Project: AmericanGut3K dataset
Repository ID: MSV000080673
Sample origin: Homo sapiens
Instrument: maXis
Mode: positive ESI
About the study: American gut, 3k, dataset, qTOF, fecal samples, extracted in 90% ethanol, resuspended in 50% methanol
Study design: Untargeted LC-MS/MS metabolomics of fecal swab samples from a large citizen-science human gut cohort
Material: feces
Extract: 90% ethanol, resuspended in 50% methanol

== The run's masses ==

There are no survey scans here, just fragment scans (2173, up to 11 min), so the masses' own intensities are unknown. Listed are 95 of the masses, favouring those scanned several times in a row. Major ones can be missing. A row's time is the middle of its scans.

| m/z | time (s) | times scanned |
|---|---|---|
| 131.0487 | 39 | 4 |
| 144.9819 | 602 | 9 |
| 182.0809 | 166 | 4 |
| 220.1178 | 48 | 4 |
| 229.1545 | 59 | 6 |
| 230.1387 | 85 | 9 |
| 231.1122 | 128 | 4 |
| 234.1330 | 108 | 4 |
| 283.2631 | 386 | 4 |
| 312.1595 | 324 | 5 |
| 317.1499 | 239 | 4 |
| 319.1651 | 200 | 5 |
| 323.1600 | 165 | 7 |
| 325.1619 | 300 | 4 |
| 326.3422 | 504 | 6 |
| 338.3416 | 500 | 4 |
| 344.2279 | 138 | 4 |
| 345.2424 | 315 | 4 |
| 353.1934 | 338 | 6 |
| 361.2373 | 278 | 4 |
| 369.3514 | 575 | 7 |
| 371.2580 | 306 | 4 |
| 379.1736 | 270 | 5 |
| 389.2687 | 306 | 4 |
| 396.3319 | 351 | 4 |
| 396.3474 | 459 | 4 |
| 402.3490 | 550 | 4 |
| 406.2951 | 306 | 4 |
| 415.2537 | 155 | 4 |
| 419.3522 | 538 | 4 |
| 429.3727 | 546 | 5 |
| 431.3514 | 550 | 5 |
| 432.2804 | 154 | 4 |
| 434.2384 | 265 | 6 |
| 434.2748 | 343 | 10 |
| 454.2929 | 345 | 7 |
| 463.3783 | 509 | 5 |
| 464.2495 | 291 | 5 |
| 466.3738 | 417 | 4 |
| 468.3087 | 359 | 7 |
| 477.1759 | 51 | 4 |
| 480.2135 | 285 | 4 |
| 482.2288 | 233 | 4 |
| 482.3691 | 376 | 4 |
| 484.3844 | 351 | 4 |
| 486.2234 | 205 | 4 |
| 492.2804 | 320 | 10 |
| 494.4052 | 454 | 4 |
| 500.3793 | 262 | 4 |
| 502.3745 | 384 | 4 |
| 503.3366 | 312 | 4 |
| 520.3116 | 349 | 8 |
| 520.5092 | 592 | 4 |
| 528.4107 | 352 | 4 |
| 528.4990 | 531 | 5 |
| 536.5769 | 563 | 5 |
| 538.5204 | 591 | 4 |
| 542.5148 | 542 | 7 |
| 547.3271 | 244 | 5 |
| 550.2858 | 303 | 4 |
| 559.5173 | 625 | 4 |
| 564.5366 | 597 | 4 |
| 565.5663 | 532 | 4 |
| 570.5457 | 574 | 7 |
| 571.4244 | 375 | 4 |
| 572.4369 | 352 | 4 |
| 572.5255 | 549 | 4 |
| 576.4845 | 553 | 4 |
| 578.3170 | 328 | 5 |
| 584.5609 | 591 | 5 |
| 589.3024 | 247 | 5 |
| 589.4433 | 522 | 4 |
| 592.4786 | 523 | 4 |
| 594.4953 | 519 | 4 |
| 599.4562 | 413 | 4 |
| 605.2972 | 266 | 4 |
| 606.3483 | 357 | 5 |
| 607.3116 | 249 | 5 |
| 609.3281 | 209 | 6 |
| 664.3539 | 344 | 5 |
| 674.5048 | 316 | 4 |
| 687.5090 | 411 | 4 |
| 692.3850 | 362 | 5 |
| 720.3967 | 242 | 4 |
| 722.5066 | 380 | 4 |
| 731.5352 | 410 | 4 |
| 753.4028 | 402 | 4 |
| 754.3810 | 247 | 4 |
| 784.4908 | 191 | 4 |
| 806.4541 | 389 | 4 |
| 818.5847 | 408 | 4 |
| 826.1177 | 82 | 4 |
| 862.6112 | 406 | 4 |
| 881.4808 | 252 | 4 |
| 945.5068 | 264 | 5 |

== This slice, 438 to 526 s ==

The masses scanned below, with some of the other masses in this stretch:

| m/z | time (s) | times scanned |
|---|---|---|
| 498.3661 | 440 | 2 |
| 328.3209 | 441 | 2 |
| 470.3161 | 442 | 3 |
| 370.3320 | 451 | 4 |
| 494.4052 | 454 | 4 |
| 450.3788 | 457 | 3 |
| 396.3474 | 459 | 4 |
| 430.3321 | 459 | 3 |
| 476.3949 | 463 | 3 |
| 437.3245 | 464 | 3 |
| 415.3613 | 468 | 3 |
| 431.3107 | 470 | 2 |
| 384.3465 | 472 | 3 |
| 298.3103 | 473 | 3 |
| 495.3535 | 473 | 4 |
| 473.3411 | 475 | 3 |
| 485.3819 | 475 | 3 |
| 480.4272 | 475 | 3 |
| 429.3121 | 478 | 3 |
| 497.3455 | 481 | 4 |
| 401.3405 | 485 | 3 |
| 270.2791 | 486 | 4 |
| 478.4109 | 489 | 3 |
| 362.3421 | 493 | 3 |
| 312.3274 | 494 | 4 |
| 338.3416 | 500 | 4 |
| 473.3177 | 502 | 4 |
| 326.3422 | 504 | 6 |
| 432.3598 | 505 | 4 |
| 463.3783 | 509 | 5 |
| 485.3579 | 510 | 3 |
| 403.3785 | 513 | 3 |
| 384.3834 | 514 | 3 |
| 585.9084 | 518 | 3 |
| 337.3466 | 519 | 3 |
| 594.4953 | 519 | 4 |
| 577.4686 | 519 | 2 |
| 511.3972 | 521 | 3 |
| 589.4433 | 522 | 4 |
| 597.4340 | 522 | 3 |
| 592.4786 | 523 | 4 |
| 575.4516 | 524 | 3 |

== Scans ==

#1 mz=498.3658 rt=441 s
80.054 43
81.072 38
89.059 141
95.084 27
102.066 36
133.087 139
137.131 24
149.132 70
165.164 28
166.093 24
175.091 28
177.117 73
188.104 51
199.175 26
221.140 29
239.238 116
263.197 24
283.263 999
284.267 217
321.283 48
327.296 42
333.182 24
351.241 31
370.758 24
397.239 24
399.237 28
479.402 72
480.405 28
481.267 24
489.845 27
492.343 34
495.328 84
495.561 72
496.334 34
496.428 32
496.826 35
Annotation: Small ions: 149.132 C11H17+, 89.059 C4H9O2+.

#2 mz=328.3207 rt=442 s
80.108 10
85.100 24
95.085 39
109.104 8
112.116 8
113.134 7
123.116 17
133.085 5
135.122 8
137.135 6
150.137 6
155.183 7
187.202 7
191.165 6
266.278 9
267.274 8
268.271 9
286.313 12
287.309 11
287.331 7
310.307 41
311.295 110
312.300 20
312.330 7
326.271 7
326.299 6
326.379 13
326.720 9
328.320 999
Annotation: Ion formula C20H42NO2+; adduct and structure open.

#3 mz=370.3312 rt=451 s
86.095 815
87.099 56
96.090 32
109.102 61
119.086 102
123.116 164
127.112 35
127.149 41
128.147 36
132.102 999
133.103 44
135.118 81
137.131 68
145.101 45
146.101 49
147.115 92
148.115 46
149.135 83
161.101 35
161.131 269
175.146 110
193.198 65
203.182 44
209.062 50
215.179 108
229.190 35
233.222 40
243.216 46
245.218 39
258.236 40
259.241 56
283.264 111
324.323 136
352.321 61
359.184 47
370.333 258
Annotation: Ion formula C22H44NO3+; adduct and structure open.
Peaks: 370.333 C22H44NO3+ precursor; 352.321 C22H42NO2+ loss of H2O; 259.241 C19H31+; 145.101 C11H13+; 137.131 C10H17+; 132.102 C6H14NO2+; 127.149 C9H19+; 123.116 C9H15+; 119.086 C9H11+; 109.102 C8H13+; 86.095 C5H12N+

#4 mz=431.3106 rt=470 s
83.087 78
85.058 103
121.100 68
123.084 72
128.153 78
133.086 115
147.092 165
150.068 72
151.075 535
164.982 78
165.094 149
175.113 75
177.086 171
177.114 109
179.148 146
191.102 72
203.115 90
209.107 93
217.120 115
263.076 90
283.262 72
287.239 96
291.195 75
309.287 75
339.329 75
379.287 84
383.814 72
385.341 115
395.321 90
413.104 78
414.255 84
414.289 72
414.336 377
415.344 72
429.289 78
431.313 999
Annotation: Small ions: 147.092 C9H11N2+, 133.086 C6H13O3+, 121.100 C9H13+. Commonly read as 133.086 (polyethylene glycol unit), though other structures fit.

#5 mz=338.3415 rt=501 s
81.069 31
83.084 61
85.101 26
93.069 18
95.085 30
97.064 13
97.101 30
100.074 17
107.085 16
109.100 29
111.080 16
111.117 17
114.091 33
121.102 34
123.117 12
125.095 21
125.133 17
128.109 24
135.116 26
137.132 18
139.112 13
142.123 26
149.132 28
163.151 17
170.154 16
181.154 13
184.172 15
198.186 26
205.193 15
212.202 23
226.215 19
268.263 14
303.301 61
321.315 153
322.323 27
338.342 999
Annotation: C22H44NO+; most likely C22H43NO as [M+H]+. No structure assigned. Likely class: Fatty Acyls.
Peaks: 338.342 C22H44NO+ precursor; 321.315 C22H41O+ loss of NH3; 268.263 C17H34NO+ loss of C5H10; 226.215 C14H28NO+; 170.154 C10H20NO+; 149.132 C11H17+; 142.123 C8H16NO+; 139.112 C9H15O+; 137.132 C10H17+; 135.116 C10H15+; 125.133 C9H17+; 125.095 C8H13O+; 123.117 C9H15+; 121.102 C9H13+; 114.091 C6H12NO+; 111.117 C8H15+; 111.080 C7H11O+; 109.100 C8H13+; 107.085 C8H11+; 97.101 C7H13+; 97.064 C6H9O+; 95.085 C7H11+; 93.069 C7H9+; 85.101 C6H13+; 81.069 C6H9+

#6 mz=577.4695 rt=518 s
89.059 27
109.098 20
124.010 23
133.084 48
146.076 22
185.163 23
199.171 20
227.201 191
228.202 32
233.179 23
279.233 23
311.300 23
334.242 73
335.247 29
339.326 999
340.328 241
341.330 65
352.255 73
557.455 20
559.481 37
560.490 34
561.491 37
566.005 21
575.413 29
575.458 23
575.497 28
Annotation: Best ion formula, uncertain: C32H65O8+. This scan alone may not settle the call.
Peaks: 339.326 C22H43O2+; 227.201 C14H27O2+
Candidates for C32H64O8 [M+H]+, with the chance of each: CCCCCCCCCCCCCCCCCC(=O)OCCCCOCCOCCOCCOCCOCCO, p=0.10; CCCCCCCCC=CCCCCCCCCOCCOCCOCCOCCOCCOCCOCCO, p=0.03; not listed, p=0.87

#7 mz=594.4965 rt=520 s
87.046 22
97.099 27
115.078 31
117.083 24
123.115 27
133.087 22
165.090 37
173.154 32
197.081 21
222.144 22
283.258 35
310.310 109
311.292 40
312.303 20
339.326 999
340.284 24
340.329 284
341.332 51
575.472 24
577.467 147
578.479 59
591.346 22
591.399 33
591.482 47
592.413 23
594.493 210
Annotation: C32H68NO8+; most likely C32H64O8 as [M+NH4]+. No structure assigned. Much of the strong signal is not assigned to this ion.

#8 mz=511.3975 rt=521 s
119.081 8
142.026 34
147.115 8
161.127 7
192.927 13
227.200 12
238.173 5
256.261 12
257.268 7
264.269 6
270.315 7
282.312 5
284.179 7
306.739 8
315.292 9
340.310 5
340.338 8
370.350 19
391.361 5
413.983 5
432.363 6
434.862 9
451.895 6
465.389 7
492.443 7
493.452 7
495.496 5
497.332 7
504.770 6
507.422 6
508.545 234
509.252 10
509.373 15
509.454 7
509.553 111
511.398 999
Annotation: Best ion formula, uncertain: C28H56NaO6+. This scan alone may not settle the call.

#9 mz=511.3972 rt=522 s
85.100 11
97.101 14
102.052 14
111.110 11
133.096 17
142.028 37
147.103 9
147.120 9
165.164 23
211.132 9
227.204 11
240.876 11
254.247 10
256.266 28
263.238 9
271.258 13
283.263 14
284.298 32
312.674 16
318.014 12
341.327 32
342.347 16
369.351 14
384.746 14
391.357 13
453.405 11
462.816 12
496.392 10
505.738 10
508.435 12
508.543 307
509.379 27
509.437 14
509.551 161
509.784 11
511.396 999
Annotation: Best ion formula, uncertain: C28H56NaO6+. This scan alone may not settle the call.

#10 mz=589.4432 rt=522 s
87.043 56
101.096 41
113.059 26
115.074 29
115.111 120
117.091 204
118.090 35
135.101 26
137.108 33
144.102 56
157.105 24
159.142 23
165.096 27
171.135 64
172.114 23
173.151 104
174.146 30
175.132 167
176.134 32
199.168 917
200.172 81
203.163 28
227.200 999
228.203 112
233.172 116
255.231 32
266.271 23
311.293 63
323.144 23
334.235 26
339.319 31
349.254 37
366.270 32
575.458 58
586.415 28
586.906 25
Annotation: Best ion formula, uncertain: C36H61O6+. This scan alone may not settle the call.
Peaks: 311.293 C20H39O2+; 227.200 C14H27O2+; 199.168 C12H23O2+; 175.132 C9H19O3+; 117.091 C6H13O2+; 115.111 C7H15O+; 101.096 C6H13O+; 87.043 C4H7O2+

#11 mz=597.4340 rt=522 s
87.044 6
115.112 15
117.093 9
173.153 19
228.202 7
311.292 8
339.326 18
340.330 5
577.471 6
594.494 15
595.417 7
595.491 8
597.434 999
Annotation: Ion formula C32H62NaO8+; adduct and structure open. This ion alone may not settle the call.

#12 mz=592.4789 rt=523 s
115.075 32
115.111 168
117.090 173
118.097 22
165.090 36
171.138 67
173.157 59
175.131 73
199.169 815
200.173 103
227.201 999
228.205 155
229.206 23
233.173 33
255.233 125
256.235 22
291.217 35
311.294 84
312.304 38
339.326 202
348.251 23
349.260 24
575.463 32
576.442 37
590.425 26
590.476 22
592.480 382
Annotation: Best ion formula, uncertain: C32H66NO8+. This ion alone may not settle the call.

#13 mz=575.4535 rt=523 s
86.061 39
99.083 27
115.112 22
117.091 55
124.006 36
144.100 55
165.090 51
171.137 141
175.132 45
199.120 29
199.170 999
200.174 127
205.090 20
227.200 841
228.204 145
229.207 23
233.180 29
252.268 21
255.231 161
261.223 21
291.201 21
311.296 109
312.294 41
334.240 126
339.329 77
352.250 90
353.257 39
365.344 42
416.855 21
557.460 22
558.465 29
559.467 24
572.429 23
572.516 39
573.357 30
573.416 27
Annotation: Best ion formula, uncertain: C32H63O8+. This scan alone may not settle the call.

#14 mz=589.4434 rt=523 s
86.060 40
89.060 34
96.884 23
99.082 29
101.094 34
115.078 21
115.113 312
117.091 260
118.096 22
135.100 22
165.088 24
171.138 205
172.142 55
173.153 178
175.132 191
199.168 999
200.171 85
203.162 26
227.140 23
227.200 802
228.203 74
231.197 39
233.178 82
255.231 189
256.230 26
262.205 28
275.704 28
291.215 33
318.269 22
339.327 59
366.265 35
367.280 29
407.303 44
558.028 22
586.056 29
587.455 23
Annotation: Best ion formula, uncertain: C36H61O6+. This scan alone may not settle the call.
Peaks: 255.231 C16H31O2+; 227.200 C14H27O2+; 199.168 C12H23O2+; 175.132 C9H19O3+; 173.153 C10H21O2+; 171.138 C10H19O2+; 117.091 C6H13O2+

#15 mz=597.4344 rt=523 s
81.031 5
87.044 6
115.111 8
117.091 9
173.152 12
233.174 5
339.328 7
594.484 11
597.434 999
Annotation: Best ion formula, uncertain: C32H62NaO8+. This ion alone may not settle the call.
Peaks: 597.434 C32H62NaO8+ precursor; 233.174 C12H25O4+; 117.091 C6H13O2+; 115.111 C7H15O+; 87.044 C4H7O2+; 81.031 C3H6NaO+

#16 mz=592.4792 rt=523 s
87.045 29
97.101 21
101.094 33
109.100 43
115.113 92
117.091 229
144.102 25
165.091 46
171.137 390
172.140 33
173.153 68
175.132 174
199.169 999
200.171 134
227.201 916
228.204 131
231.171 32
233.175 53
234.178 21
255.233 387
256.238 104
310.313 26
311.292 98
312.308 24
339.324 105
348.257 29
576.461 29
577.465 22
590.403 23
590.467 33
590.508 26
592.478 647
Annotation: Best ion formula, uncertain: C32H66NO8+. This ion alone may not settle the call.
Peaks: 592.478 C32H66NO8+ precursor; 339.324 C22H43O2+; 233.175 C12H25O4+; 227.201 C14H27O2+; 199.169 C12H23O2+; 175.132 C9H19O3+; 173.153 C10H21O2+; 171.137 C10H19O2+; 165.091 C10H13O2+; 117.091 C6H13O2+; 109.100 C8H13+

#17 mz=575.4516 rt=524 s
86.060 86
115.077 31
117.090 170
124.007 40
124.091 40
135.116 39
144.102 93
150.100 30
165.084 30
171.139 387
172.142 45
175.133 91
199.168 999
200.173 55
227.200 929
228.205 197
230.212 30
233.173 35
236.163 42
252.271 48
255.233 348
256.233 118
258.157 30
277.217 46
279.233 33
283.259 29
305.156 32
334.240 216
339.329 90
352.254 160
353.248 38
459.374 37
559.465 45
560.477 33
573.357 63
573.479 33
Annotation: Ion formula C32H63O8+; adduct and structure open. This scan alone may not settle the call.
Peaks: 277.217 C18H29O2+; 227.200 C14H27O2+; 199.168 C12H23O2+; 175.133 C9H19O3+; 117.090 C6H13O2+
Candidates for C32H62O8 [M+H]+, with the chance of each: CCCCCCCCCCCC(=O)OCCOCCOCCOCCOCCOC(=O)CCCCCCCCC, p=0.10; not listed, p=0.90

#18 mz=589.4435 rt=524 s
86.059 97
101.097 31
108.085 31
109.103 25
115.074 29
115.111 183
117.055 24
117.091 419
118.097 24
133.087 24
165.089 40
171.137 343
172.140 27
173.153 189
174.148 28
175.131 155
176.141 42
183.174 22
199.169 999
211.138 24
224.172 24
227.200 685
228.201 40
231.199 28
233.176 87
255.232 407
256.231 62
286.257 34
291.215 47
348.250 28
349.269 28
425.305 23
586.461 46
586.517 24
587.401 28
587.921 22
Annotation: Best ion formula, uncertain: C36H61O6+. This scan alone may not settle the call.
Peaks: 291.215 C15H31O5+; 255.232 C16H31O2+; 227.200 C14H27O2+; 199.169 C12H23O2+; 173.153 C10H21O2+; 171.137 C10H19O2+; 117.091 C6H13O2+; 115.111 C7H15O+

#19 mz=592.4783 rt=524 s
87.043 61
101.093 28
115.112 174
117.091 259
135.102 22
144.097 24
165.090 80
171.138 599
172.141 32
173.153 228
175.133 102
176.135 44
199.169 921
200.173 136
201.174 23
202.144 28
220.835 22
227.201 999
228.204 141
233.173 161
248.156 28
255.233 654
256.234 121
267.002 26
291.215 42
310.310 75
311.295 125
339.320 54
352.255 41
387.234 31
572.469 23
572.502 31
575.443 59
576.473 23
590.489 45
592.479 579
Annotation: Best ion formula, uncertain: C32H66NO8+. This ion alone may not settle the call.
Peaks: 592.479 C32H66NO8+ precursor; 311.295 C20H39O2+; 310.310 C20H40NO+; 291.215 C15H31O5+; 227.201 C14H27O2+; 199.169 C12H23O2+; 175.133 C9H19O3+; 173.153 C10H21O2+; 171.138 C10H19O2+; 165.090 C10H13O2+; 117.091 C6H13O2+; 115.112 C7H15O+; 87.043 C4H7O2+

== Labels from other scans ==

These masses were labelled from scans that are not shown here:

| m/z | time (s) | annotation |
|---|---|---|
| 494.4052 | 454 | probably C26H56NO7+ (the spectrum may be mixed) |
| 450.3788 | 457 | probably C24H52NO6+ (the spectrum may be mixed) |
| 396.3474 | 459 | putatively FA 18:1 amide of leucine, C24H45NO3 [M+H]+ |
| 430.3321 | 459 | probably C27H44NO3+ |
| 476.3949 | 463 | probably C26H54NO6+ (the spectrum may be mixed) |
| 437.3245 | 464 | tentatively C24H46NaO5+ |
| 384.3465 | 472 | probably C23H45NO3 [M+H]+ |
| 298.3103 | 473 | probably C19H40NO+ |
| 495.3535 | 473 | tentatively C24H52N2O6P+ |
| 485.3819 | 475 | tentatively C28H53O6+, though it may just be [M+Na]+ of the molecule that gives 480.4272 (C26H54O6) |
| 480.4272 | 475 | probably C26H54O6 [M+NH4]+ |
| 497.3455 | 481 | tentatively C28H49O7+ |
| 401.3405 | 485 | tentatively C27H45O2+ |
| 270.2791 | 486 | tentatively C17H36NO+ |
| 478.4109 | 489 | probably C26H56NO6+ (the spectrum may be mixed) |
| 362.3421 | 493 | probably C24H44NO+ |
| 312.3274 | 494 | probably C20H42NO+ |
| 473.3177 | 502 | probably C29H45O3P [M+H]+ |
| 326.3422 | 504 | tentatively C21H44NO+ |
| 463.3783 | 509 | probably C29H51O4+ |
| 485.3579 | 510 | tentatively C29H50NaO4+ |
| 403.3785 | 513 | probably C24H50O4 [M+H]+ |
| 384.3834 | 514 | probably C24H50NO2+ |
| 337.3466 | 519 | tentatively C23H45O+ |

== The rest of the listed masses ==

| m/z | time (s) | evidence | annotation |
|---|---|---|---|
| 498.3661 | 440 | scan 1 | not assigned |
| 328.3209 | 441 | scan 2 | probably C20H42NO2+ |
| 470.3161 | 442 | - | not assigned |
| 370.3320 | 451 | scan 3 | C22H44NO3+ |
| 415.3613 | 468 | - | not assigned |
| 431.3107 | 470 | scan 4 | not assigned |
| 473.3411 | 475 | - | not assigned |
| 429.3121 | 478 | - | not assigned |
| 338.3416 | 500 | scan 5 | probably C22H43NO [M+H]+ |
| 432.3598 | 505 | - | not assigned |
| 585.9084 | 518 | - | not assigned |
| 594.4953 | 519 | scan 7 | probably C32H64O8 [M+NH4]+ (the spectrum may be mixed) |
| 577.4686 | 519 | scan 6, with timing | probably [M+H]+ of the molecule that gives 594.4953 (C32H64O8) |
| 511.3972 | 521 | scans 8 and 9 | tentatively C28H56NaO6+ |
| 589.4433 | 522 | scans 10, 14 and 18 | tentatively C36H61O6+ |
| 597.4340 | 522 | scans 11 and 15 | probably C32H62NaO8+ |
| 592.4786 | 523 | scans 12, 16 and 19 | tentatively C32H66NO8+ |
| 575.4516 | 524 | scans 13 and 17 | tentatively C32H63O8+ |

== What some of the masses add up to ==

- At 519 s, 2 masses probably come from one molecule, C32H64O8: 594.4953 [M+NH4]+ and 577.4686 [M+H]+.